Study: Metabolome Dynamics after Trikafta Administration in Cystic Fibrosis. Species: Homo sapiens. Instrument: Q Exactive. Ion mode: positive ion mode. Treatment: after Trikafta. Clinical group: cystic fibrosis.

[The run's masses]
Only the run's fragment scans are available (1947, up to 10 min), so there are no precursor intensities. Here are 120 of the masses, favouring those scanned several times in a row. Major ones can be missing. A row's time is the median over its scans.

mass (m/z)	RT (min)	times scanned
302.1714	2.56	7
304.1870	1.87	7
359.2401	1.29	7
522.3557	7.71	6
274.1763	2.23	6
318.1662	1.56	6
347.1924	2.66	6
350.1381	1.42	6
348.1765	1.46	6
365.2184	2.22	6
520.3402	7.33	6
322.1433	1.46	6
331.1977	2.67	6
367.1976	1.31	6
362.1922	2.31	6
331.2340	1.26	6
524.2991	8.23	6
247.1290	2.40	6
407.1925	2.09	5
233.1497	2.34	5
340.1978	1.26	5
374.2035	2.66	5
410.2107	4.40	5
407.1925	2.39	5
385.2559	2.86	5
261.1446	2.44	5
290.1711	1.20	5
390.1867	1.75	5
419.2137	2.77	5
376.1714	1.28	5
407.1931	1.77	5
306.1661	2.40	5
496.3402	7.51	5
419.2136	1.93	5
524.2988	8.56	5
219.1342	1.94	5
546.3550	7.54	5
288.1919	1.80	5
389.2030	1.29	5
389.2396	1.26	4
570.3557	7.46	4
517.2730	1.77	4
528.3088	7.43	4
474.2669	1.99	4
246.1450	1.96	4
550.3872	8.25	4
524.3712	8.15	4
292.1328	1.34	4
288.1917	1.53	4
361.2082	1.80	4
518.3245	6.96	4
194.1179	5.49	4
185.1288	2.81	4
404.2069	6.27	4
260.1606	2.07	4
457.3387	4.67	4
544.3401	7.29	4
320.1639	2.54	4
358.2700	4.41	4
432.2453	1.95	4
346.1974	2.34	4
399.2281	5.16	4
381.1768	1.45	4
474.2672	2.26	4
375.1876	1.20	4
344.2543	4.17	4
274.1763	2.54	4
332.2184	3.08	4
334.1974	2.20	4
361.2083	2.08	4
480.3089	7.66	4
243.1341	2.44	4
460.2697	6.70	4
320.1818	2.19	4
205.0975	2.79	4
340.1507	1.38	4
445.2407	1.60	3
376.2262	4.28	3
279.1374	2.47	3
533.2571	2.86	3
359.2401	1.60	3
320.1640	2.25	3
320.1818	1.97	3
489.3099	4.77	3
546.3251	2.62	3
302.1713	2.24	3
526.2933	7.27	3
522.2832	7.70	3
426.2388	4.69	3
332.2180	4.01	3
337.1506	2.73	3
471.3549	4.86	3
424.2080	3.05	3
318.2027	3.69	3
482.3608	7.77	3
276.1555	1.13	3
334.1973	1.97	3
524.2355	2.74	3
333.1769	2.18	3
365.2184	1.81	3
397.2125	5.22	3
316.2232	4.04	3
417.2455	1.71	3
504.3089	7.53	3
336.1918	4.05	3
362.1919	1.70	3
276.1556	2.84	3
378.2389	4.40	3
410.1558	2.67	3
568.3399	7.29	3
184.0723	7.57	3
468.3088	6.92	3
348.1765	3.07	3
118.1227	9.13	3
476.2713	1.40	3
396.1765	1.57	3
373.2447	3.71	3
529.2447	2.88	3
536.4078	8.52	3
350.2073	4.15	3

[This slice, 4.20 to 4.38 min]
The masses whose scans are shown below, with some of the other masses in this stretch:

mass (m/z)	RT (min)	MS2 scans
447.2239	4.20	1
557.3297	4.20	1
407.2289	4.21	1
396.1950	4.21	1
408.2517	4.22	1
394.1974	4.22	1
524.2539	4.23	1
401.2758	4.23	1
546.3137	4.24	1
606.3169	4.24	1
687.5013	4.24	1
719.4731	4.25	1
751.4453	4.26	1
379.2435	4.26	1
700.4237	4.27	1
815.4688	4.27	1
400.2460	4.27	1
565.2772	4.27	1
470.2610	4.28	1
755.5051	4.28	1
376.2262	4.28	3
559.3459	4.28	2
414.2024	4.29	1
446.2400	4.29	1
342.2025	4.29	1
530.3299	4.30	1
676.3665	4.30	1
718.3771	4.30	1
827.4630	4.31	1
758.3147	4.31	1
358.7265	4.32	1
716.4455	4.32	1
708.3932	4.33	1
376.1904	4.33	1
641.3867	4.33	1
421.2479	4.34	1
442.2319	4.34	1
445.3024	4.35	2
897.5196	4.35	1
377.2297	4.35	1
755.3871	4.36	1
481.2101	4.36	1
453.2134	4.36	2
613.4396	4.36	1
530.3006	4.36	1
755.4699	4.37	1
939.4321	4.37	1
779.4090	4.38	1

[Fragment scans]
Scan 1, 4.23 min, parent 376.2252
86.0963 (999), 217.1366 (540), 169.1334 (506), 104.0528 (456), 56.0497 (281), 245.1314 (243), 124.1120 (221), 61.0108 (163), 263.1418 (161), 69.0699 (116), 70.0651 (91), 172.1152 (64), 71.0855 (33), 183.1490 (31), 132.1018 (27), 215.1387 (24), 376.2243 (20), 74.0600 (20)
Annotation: Fragments with one fitting formula: 169.1334 C9H17N2O+, 124.1120 C8H14N+, 86.0963 C5H12N+, 70.0651 C4H8N+, 69.0699 C5H9+, 56.0497 C3H6N+. Possible markers: 86.0963 (leucine or isoleucine immonium). Formula: undetermined. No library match. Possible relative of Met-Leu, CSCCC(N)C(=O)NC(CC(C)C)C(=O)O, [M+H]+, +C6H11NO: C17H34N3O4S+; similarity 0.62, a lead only.

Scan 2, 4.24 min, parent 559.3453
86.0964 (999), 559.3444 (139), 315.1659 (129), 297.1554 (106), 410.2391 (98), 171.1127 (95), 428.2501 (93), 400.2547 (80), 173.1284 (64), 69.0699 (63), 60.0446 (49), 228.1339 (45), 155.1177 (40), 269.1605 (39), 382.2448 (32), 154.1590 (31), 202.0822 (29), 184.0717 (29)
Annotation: C25H47N6O8+; most likely C25H46N6O8 as [M+H]+. No structure assigned. Estimated probability 0.99.
Annotated peaks:
  m/z 559.3444 C25H47N6O8+ precursor
  m/z 428.2501 C19H34N5O6+
  m/z 410.2391 C19H32N5O5+
  m/z 400.2547 C18H34N5O5+
  m/z 315.1659 C13H23N4O5+
  m/z 228.1339 C10H18N3O3+
  m/z 173.1284 C8H17N2O2+
  m/z 171.1127 C8H15N2O2+
  m/z 155.1177 C8H15N2O+
  m/z 86.0964 C5H12N+
  m/z 69.0699 C5H9+
  m/z 60.0446 C2H6NO+

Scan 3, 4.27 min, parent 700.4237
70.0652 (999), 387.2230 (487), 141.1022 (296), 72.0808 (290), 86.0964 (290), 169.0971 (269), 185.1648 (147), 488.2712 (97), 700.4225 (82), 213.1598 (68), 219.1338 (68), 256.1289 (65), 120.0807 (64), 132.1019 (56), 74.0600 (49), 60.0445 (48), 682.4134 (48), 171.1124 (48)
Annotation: C32H58N7O10+; most likely C16H27N3O5 as [2M+NH4]+. No structure assigned. This ion alone may not settle the call. Estimated probability 0.76.
Annotated peaks:
  m/z 700.4225 C32H58N7O10+ precursor
  m/z 682.4134 C32H56N7O9+ (H2O lost)
  m/z 488.2712 C21H38N5O8+
  m/z 256.1289 C11H18N3O4+
  m/z 219.1338 C9H19N2O4+
  m/z 213.1598 C11H21N2O2+
  m/z 185.1648 C10H21N2O+
  m/z 171.1124 C8H15N2O2+
  m/z 169.0971 C8H13N2O2+
  m/z 141.1022 C7H13N2O+
  m/z 132.1019 C6H14NO2+
  m/z 120.0807 C8H10N+
  m/z 86.0964 C5H12N+
  m/z 74.0600 C3H8NO+
  m/z 72.0808 C4H10N+
  m/z 70.0652 C4H8N+
  m/z 60.0445 C2H6NO+

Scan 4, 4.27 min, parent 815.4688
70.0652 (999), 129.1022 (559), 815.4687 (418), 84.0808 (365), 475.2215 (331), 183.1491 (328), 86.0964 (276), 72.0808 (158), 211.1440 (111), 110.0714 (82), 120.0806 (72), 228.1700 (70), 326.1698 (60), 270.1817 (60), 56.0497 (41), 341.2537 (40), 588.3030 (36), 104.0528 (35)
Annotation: Fragments with one fitting formula: 129.1022 C6H13N2O+, 120.0806 C8H10N+, 110.0714 C5H8N3+, 86.0964 C5H12N+, 84.0808 C5H10N+, 72.0808 C4H10N+, 70.0652 C4H8N+. Possible markers: 86.0964 (leucine or isoleucine immonium), 84.0808 (lysine or pipecolate immonium), 70.0652 (proline immonium). Formula: undetermined. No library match.

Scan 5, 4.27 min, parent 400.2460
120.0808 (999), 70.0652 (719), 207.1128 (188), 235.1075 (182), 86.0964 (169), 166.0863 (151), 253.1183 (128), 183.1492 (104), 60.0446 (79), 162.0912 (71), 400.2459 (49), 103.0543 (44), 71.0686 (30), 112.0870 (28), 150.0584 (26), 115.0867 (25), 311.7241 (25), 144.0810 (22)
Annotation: Fragments with one fitting formula: 166.0863 C9H12NO2+, 120.0808 C8H10N+, 86.0964 C5H12N+, 70.0652 C4H8N+, 60.0446 C2H6NO+. Possible markers: 120.0808 (phenylalanine immonium), 86.0964 (leucine or isoleucine immonium), 70.0652 (proline immonium). Tentative formulas, best first: C17H39NO7P+, score 0.37. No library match.

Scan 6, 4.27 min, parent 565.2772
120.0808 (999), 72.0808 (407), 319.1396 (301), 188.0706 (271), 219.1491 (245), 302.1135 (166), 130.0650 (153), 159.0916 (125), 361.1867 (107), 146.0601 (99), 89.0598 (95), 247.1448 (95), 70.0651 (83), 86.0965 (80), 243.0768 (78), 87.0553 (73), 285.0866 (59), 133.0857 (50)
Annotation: C29H37N6O6+; most likely C29H36N6O6 as [M+H]+. No structure assigned. Estimated probability 1.00.
Annotated peaks:
  m/z 361.1867 C18H25N4O4+
  m/z 319.1396 C15H19N4O4+
  m/z 302.1135 C15H16N3O4+
  m/z 285.0866 C15H13N2O4+
  m/z 247.1448 C14H19N2O2+
  m/z 243.0768 C13H11N2O3+
  m/z 219.1491 C13H19N2O+
  m/z 188.0706 C11H10NO2+
  m/z 159.0916 C10H11N2+
  m/z 146.0601 C9H8NO+
  m/z 130.0650 C9H8N+
  m/z 120.0808 C8H10N+
  m/z 87.0553 C3H7N2O+
  m/z 86.0965 C5H12N+
  m/z 72.0808 C4H10N+
  m/z 70.0651 C4H8N+
Chance of each structure for C29H36N6O6 [M+H]+:
  CC(C)C(NC(=O)C(N)Cc1ccccc1)C(=O)NC(CC(N)=O)C(=O)NC(Cc1c[nH]c2ccccc12)C(=O)O (in silico): 0.24
  something else: 0.76

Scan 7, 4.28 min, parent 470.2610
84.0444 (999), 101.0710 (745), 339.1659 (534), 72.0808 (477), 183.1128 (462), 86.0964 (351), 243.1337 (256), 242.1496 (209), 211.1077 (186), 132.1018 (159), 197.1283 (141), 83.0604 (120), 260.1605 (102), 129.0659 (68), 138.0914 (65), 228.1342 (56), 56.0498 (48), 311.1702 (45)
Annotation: C21H36N5O7+; most likely C21H35N5O7 as [M+H]+. No structure assigned. Estimated probability 0.96.
Annotated peaks:
  m/z 339.1659 C15H23N4O5+
  m/z 260.1605 C11H22N3O4+
  m/z 243.1337 C11H19N2O4+
  m/z 242.1496 C11H20N3O3+
  m/z 228.1342 C10H18N3O3+
  m/z 211.1077 C10H15N2O3+
  m/z 197.1283 C10H17N2O2+
  m/z 183.1128 C9H15N2O2+
  m/z 138.0914 C8H12NO+
  m/z 132.1018 C6H14NO2+
  m/z 129.0659 C5H9N2O2+
  m/z 101.0710 C4H9N2O+
  m/z 86.0964 C5H12N+
  m/z 84.0444 C4H6NO+
  m/z 83.0604 C4H7N2+
  m/z 72.0808 C4H10N+
  m/z 56.0498 C3H6N+

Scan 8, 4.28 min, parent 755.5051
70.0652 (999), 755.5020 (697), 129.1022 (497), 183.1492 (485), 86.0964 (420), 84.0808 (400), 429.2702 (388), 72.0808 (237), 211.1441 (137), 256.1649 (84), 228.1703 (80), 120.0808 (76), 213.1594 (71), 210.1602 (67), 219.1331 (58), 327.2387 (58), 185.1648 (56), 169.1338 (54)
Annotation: Fragments with one fitting formula: 169.1338 C9H17N2O+, 129.1022 C6H13N2O+, 120.0808 C8H10N+, 86.0964 C5H12N+, 84.0808 C5H10N+, 72.0808 C4H10N+, 70.0652 C4H8N+. Possible markers: 86.0964 (leucine or isoleucine immonium), 84.0808 (lysine or pipecolate immonium), 70.0652 (proline immonium). Formula: undetermined. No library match.

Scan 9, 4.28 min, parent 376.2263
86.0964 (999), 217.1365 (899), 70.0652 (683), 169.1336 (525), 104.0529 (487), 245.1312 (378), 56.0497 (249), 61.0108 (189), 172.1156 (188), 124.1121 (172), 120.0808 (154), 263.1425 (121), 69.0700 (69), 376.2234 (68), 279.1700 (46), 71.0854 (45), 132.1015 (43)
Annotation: Fragments with one fitting formula: 169.1336 C9H17N2O+, 124.1121 C8H14N+, 120.0808 C8H10N+, 86.0964 C5H12N+, 70.0652 C4H8N+, 69.0700 C5H9+, 56.0497 C3H6N+. Possible markers: 120.0808 (phenylalanine immonium), 86.0964 (leucine or isoleucine immonium), 70.0652 (proline immonium). Tentative formulas, best first: C17H34N3O4S+, score 0.46. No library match. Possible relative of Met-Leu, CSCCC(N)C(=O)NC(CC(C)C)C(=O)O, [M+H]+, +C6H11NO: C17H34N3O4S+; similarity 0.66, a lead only.

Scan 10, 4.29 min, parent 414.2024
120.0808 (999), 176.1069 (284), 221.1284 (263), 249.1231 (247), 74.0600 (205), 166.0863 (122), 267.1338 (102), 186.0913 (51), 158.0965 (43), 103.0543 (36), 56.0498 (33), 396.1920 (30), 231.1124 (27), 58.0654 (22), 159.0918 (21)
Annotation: Likely Phe-Thr-Phe, CC(O)C(NC(=O)C(N)Cc1ccccc1)C(=O)NC(Cc1ccccc1)C(=O)O or a close isomer (C22H27N3O5, [M+H]+). Estimated probability 0.74.
Annotated peaks:
  m/z 267.1338 C13H19N2O4+
  m/z 249.1231 C13H17N2O3+
  m/z 221.1284 C12H17N2O2+
  m/z 186.0913 C12H12NO+
  m/z 176.1069 C11H14NO+
  m/z 166.0863 C9H12NO2+
  m/z 158.0965 C11H12N+
  m/z 120.0808 C8H10N+
  m/z 74.0600 C3H8NO+

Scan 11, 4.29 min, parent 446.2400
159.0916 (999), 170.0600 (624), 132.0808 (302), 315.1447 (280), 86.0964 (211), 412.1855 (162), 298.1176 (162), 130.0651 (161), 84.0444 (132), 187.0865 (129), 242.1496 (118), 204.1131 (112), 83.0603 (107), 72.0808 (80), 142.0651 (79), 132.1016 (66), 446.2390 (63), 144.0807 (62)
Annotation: [M+H]+ of C22H31N5O5; a weak lead is CC(C)CC(NC(=O)C(CCC(N)=O)NC(=O)C(N)Cc1c[nH]c2ccccc12)C(=O)O or something close to it. Estimated probability 0.52.
Annotated peaks:
  m/z 446.2390 C22H32N5O5+ precursor
  m/z 315.1447 C16H19N4O3+
  m/z 298.1176 C16H16N3O3+
  m/z 242.1496 C11H20N3O3+
  m/z 204.1131 C11H14N3O+
  m/z 187.0865 C11H11N2O+
  m/z 170.0600 C11H8NO+
  m/z 159.0916 C10H11N2+
  m/z 144.0807 C10H10N+
  m/z 142.0651 C10H8N+
  m/z 132.1016 C6H14NO2+
  m/z 132.0808 C9H10N+
  m/z 130.0651 C9H8N+
  m/z 86.0964 C5H12N+
  m/z 84.0444 C4H6NO+
  m/z 83.0603 C4H7N2+
  m/z 72.0808 C4H10N+
Chance of each structure for C22H31N5O5 [M+H]+:
  CC(C)CC(NC(=O)C(CCC(N)=O)NC(=O)C(N)Cc1c[nH]c2ccccc12)C(=O)O: 0.12
  CCC(C)C(NC(=O)C(CCC(N)=O)NC(=O)C(N)Cc1c[nH]c2ccccc12)C(=O)O: 0.04
  something else: 0.84

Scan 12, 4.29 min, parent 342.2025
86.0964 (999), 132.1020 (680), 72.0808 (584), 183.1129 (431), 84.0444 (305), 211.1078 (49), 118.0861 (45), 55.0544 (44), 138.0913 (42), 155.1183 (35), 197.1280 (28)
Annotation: Comes out with scan 3, and the two masses fit one molecule, C16H27N3O5, as [2M+NH4]+ there and [M+H]+ here. So this ion is probably C16H28N3O5+.
Annotated peaks:
  m/z 211.1078 C10H15N2O3+
  m/z 183.1129 C9H15N2O2+
  m/z 138.0913 C8H12NO+
  m/z 132.1020 C6H14NO2+
  m/z 118.0861 C5H12NO2+
  m/z 86.0964 C5H12N+
  m/z 84.0444 C4H6NO+
  m/z 72.0808 C4H10N+
  m/z 55.0544 C4H7+
Chance of each structure for C16H27N3O5 [M+H]+:
  CC(C)CC(NC(=O)C(NC(=O)C1CCC(=O)N1)C(C)C)C(=O)O (in silico): 0.09
  CCC(C)C(NC(=O)C(NC(=O)C1CCC(=O)N1)C(C)C)C(=O)O (in silico): 0.04
  something else: 0.87

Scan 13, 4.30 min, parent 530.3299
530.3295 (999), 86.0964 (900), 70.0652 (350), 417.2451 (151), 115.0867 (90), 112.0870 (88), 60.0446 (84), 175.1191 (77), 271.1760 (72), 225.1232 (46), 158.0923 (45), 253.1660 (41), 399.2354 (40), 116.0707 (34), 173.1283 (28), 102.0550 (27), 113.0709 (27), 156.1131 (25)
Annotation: C23H44N7O7+; most likely C23H43N7O7 as [M+H]+. No structure assigned. Estimated probability 0.94.
Annotated peaks:
  m/z 530.3295 C23H44N7O7+ precursor
  m/z 417.2451 C17H33N6O6+
  m/z 399.2354 C17H31N6O5+
  m/z 271.1760 C12H23N4O3+
  m/z 253.1660 C12H21N4O2+
  m/z 225.1232 C11H17N2O3+
  m/z 175.1191 C6H15N4O2+
  m/z 158.0923 C6H12N3O2+
  m/z 115.0867 C5H11N2O+
  m/z 112.0870 C5H10N3+
  m/z 86.0964 C5H12N+
  m/z 70.0652 C4H8N+
  m/z 60.0446 C2H6NO+

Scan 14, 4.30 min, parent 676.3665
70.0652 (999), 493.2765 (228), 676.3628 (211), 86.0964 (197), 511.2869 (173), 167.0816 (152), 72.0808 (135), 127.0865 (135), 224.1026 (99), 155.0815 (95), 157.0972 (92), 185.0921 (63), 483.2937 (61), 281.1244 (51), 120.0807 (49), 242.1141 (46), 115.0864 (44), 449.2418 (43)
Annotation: Best ion formula, uncertain: C32H50N7O9+. Estimated probability 0.59.
Annotated peaks:
  m/z 676.3628 C32H50N7O9+ precursor
  m/z 511.2869 C23H39N6O7+
  m/z 493.2765 C23H37N6O6+
  m/z 281.1244 C12H17N4O4+
  m/z 224.1026 C10H14N3O3+
  m/z 185.0921 C8H13N2O3+
  m/z 167.0816 C8H11N2O2+
  m/z 157.0972 C7H13N2O2+
  m/z 155.0815 C7H11N2O2+
  m/z 127.0865 C6H11N2O+
  m/z 120.0807 C8H10N+
  m/z 115.0864 C5H11N2O+
  m/z 86.0964 C5H12N+
  m/z 72.0808 C4H10N+
  m/z 70.0652 C4H8N+

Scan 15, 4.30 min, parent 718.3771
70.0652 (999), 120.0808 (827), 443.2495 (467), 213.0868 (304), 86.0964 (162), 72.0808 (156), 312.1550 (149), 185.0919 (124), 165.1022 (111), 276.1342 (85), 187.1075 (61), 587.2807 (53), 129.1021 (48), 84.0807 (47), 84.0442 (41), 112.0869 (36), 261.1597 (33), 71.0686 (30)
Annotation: C34H52N7O10+; most likely C34H51N7O10 as [M+H]+. No structure assigned. Estimated probability 0.79.
Annotated peaks:
  m/z 587.2807 C28H39N6O8+
  m/z 443.2495 C20H35N4O7+
  m/z 312.1550 C14H22N3O5+
  m/z 276.1342 C14H18N3O3+
  m/z 213.0868 C9H13N2O4+
  m/z 187.1075 C8H15N2O3+
  m/z 185.0919 C8H13N2O3+
  m/z 165.1022 C9H13N2O+
  m/z 129.1021 C6H13N2O+
  m/z 120.0808 C8H10N+
  m/z 86.0964 C5H12N+
  m/z 84.0807 C5H10N+
  m/z 84.0442 C4H6NO+
  m/z 72.0808 C4H10N+
  m/z 70.0652 C4H8N+

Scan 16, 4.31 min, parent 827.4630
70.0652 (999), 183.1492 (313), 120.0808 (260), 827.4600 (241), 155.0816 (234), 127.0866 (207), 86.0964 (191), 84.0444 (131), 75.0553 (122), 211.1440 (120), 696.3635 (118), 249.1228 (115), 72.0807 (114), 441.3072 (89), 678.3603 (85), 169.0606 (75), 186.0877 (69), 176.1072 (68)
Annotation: Fragments with one fitting formula: 169.0606 C7H9N2O3+, 155.0816 C7H11N2O2+, 127.0866 C6H11N2O+, 120.0808 C8H10N+, 86.0964 C5H12N+, 84.0444 C4H6NO+, 75.0553 C2H7N2O+, 72.0807 C4H10N+, 70.0652 C4H8N+. Possible markers: 120.0808 (phenylalanine immonium), 86.0964 (leucine or isoleucine immonium), 70.0652 (proline immonium). Formula: undetermined. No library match.

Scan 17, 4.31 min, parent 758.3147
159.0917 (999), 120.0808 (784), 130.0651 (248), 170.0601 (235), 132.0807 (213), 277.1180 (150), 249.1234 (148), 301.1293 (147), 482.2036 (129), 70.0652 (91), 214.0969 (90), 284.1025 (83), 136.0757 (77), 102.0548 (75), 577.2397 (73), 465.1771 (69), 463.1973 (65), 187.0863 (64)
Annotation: C38H44N7O10+; most likely C38H43N7O10 as [M+H]+. No structure assigned. Estimated probability 0.99.
Annotated peaks:
  m/z 577.2397 C29H33N6O7+
  m/z 301.1293 C15H17N4O3+
  m/z 284.1025 C15H14N3O3+
  m/z 277.1180 C14H17N2O4+
  m/z 249.1234 C13H17N2O3+
  m/z 214.0969 C12H12N3O+
  m/z 187.0863 C11H11N2O+
  m/z 170.0601 C11H8NO+
  m/z 159.0917 C10H11N2+
  m/z 136.0757 C8H10NO+
  m/z 132.0807 C9H10N+
  m/z 130.0651 C9H8N+
  m/z 120.0808 C8H10N+
  m/z 102.0548 C4H8NO2+
  m/z 70.0652 C4H8N+
Chance of each structure for C38H43N7O10 [M+H]+:
  NC(=O)CC(NC(=O)C(Cc1c[nH]c2ccccc12)NC(=O)C(CCC(=O)O)NC(=O)C(N)Cc1ccccc1)C(=O)NC(Cc1ccc(O)cc1)C(=O)O (in silico): 0.21
  something else: 0.79

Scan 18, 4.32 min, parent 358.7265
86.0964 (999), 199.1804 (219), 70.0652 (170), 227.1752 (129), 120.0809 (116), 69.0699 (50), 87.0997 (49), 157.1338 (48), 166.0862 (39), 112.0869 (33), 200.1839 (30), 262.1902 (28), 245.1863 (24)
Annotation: Fragments with one fitting formula: 120.0809 C8H10N+, 86.0964 C5H12N+, 70.0652 C4H8N+, 69.0699 C5H9+. Possible markers: 86.0964 (leucine or isoleucine immonium), 70.0652 (proline immonium). Formula: undetermined. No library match.

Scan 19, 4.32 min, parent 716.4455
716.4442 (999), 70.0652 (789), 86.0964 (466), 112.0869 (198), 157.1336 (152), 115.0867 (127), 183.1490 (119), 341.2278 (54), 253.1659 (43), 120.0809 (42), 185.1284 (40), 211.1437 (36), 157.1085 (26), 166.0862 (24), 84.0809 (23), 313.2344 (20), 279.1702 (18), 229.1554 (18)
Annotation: Best ion formula, uncertain: C35H58N9O7+. Estimated probability 0.58.
Annotated peaks:
  m/z 716.4442 C35H58N9O7+ precursor
  m/z 341.2278 C14H33N2O7+
  m/z 253.1659 C12H21N4O2+
  m/z 211.1437 C11H19N2O2+
  m/z 185.1284 C9H17N2O2+
  m/z 183.1490 C10H19N2O+
  m/z 157.1336 C8H17N2O+
  m/z 120.0809 C8H10N+
  m/z 115.0867 C5H11N2O+
  m/z 112.0869 C5H10N3+
  m/z 86.0964 C5H12N+
  m/z 70.0652 C4H8N+
Chance of each structure for C35H57N9O7 [M+H]+:
  CC(C)CC(N)C(=O)N1CCCC1C(=O)NC(CCCNC(=N)N)C(=O)NC(CC(C)C)C(=O)NC(C)C(=O)NC(Cc1ccccc1)C(=O)O (in silico): 0.05
  CC(C)CC(N)C(=O)NC(C)C(=O)NC(CCCNC(=N)N)C(=O)N1CCCC1C(=O)NC(CC(C)C)C(=O)NC(Cc1ccccc1)C(=O)O (in silico): 0.04
  CC(C)CC(NC(=O)C1CCCN1C(=O)C(CC(C)C)NC(=O)C(N)Cc1ccccc1)C(=O)NC(C)C(=O)NC(CCCN=C(N)N)C(=O)O: 0.04
  CCC(C)C(NC(=O)C(N)Cc1ccccc1)C(=O)N1CCCC1C(=O)NC(CC(C)C)C(=O)NC(C)C(=O)NC(CCCN=C(N)N)C(=O)O: 0.03
  something else: 0.84

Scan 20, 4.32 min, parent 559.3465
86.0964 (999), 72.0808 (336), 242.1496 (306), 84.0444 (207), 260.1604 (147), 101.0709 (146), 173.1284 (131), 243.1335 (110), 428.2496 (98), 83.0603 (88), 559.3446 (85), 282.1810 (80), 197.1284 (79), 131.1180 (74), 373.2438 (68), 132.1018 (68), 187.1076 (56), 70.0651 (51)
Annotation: C25H47N6O8+; most likely C25H46N6O8 as [M+H]+. No structure assigned. This scan alone may not settle the call. Estimated probability 0.80.
Annotated peaks:
  m/z 559.3446 C25H47N6O8+ precursor
  m/z 428.2496 C19H34N5O6+
  m/z 373.2438 C17H33N4O5+
  m/z 282.1810 C14H24N3O3+
  m/z 260.1604 C11H22N3O4+
  m/z 243.1335 C11H19N2O4+
  m/z 242.1496 C11H20N3O3+
  m/z 197.1284 C10H17N2O2+
  m/z 187.1076 C8H15N2O3+
  m/z 173.1284 C8H17N2O2+
  m/z 132.1018 C6H14NO2+
  m/z 131.1180 C6H15N2O+
  m/z 101.0709 C4H9N2O+
  m/z 86.0964 C5H12N+
  m/z 84.0444 C4H6NO+
  m/z 83.0603 C4H7N2+
  m/z 72.0808 C4H10N+
  m/z 70.0651 C4H8N+

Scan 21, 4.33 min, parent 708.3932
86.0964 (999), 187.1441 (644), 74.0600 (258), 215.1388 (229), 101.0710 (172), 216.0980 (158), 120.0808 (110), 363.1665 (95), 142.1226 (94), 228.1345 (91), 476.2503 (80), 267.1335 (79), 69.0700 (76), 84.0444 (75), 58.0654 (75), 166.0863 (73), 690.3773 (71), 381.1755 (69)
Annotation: C33H54N7O10+; most likely C33H53N7O10 as [M+H]+. No structure assigned. Estimated probability 0.99. Class: Carboxylic acids and derivatives.
Annotated peaks:
  m/z 381.1755 C16H29O10+
  m/z 363.1665 C17H23N4O5+
  m/z 267.1335 C13H19N2O4+
  m/z 228.1345 C10H18N3O3+
  m/z 216.0980 C8H14N3O4+
  m/z 215.1388 C10H19N2O3+
  m/z 187.1441 C9H19N2O2+
  m/z 166.0863 C9H12NO2+
  m/z 142.1226 C8H16NO+
  m/z 120.0808 C8H10N+
  m/z 101.0710 C4H9N2O+
  m/z 86.0964 C5H12N+
  m/z 84.0444 C4H6NO+
  m/z 74.0600 C3H8NO+
  m/z 69.0700 C5H9+
  m/z 58.0654 C3H8N+

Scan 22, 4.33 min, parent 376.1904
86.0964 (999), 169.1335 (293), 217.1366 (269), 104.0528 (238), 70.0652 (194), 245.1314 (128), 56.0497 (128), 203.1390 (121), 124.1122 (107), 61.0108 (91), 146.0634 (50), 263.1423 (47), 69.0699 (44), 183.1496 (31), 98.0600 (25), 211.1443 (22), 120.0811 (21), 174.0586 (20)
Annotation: C16H30N3O5S+; most likely C16H29N3O5S as [M+H]+. No structure assigned. Estimated probability 0.97. Class: Carboxylic acids and derivatives.
Annotated peaks:
  m/z 263.1423 C11H23N2O3S+
  m/z 245.1314 C11H21N2O2S+
  m/z 217.1366 C10H21N2OS+
  m/z 203.1390 C9H19N2O3+
  m/z 169.1335 C9H17N2O+
  m/z 146.0634 C6H12NOS+
  m/z 124.1122 C8H14N+
  m/z 104.0528 C4H10NS+
  m/z 86.0964 C5H12N+
  m/z 70.0652 C4H8N+
  m/z 69.0699 C5H9+
  m/z 61.0108 C2H5S+
  m/z 56.0497 C3H6N+
Chance of each structure for C16H29N3O5S [M+H]+:
  CCC(C)C(NC(=O)C(CCSC)NC(C)=O)C(=O)NC(C)C(=O)O (in silico): 0.17
  something else: 0.83

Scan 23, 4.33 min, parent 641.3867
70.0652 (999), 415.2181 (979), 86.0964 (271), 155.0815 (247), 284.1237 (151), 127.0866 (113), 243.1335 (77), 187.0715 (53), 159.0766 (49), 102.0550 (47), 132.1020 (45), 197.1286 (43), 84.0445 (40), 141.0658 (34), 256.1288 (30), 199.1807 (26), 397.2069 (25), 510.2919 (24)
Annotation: C30H53N6O9+; most likely C30H52N6O9 as [M+H]+. No structure assigned. Estimated probability 0.92.
Annotated peaks:
  m/z 415.2181 C18H31N4O7+
  m/z 284.1237 C12H18N3O5+
  m/z 243.1335 C11H19N2O4+
  m/z 197.1286 C10H17N2O2+
  m/z 187.0715 C7H11N2O4+
  m/z 159.0766 C6H11N2O3+
  m/z 155.0815 C7H11N2O2+
  m/z 132.1020 C6H14NO2+
  m/z 127.0866 C6H11N2O+
  m/z 102.0550 C4H8NO2+
  m/z 86.0964 C5H12N+
  m/z 70.0652 C4H8N+

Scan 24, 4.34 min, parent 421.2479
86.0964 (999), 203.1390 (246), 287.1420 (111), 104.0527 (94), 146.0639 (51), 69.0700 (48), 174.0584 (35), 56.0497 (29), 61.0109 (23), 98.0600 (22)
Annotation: Fragments with one fitting formula: 86.0964 C5H12N+. Possible markers: 86.0964 (leucine or isoleucine immonium). Tentative formulas, best first: C18H37N4O5S+, score 0.08. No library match.

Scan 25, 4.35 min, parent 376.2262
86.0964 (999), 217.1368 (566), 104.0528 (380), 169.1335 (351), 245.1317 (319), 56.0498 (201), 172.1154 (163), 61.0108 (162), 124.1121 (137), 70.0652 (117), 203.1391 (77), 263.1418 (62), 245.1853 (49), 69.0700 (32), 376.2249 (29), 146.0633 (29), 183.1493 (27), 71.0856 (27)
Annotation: Fragments with one fitting formula: 169.1335 C9H17N2O+, 124.1121 C8H14N+, 86.0964 C5H12N+, 70.0652 C4H8N+, 56.0498 C3H6N+. Possible markers: 86.0964 (leucine or isoleucine immonium). Tentative formulas, best first: C17H34N3O4S+, score 0.46. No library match. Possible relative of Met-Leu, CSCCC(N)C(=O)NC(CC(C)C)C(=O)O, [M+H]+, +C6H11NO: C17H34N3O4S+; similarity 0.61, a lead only.

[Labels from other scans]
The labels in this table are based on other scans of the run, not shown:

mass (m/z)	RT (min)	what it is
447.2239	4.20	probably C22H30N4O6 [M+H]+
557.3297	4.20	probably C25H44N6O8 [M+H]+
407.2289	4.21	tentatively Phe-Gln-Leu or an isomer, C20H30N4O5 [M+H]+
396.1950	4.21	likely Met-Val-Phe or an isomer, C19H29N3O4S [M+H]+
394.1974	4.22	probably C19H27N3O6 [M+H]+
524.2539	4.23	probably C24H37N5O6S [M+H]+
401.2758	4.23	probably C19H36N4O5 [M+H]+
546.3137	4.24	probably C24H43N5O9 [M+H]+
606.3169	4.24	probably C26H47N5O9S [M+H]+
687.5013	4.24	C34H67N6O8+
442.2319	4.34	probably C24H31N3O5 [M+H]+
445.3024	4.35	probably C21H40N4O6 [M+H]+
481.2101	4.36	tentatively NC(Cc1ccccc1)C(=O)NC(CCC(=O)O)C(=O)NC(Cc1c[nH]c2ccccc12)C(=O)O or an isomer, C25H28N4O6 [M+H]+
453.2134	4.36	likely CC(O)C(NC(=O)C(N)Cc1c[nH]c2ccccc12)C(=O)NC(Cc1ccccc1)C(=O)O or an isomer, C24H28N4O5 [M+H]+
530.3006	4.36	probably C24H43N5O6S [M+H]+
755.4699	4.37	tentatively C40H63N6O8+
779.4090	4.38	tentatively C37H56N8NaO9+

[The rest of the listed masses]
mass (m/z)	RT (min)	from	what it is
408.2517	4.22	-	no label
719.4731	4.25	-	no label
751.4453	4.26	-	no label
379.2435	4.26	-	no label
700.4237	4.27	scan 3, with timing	probably [2M+NH4]+ of the molecule that gives 342.2025 (C16H27N3O5)
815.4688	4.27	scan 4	no label
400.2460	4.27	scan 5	no label
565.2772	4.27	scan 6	probably C29H36N6O6 [M+H]+
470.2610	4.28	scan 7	probably C21H35N5O7 [M+H]+
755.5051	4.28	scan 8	no label
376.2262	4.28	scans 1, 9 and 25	no label
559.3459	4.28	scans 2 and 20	probably C25H46N6O8 [M+H]+
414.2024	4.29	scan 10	likely Phe-Thr-Phe or an isomer, C22H27N3O5 [M+H]+
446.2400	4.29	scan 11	tentatively CC(C)CC(NC(=O)C(CCC(N)=O)NC(=O)C(N)Cc1c[nH]c2ccccc12)C(=O)O or an isomer, C22H31N5O5 [M+H]+
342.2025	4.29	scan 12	probably C16H27N3O5 [M+H]+
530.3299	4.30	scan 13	probably C23H43N7O7 [M+H]+
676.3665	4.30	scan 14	tentatively C32H50N7O9+
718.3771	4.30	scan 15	probably C34H51N7O10 [M+H]+
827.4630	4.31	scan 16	no label
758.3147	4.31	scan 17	probably C38H43N7O10 [M+H]+
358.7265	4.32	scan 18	no label
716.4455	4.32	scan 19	tentatively C35H58N9O7+
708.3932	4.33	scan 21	probably C33H53N7O10 [M+H]+
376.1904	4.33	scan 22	probably C16H29N3O5S [M+H]+
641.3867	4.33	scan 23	probably C30H52N6O9 [M+H]+
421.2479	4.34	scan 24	no label
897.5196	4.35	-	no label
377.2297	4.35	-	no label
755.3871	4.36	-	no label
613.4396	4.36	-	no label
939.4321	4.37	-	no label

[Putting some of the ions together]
- At 4.29 min, 2 masses probably come from one molecule, C16H27N3O5: 342.2025 [M+H]+ and 700.4237 [2M+NH4]+.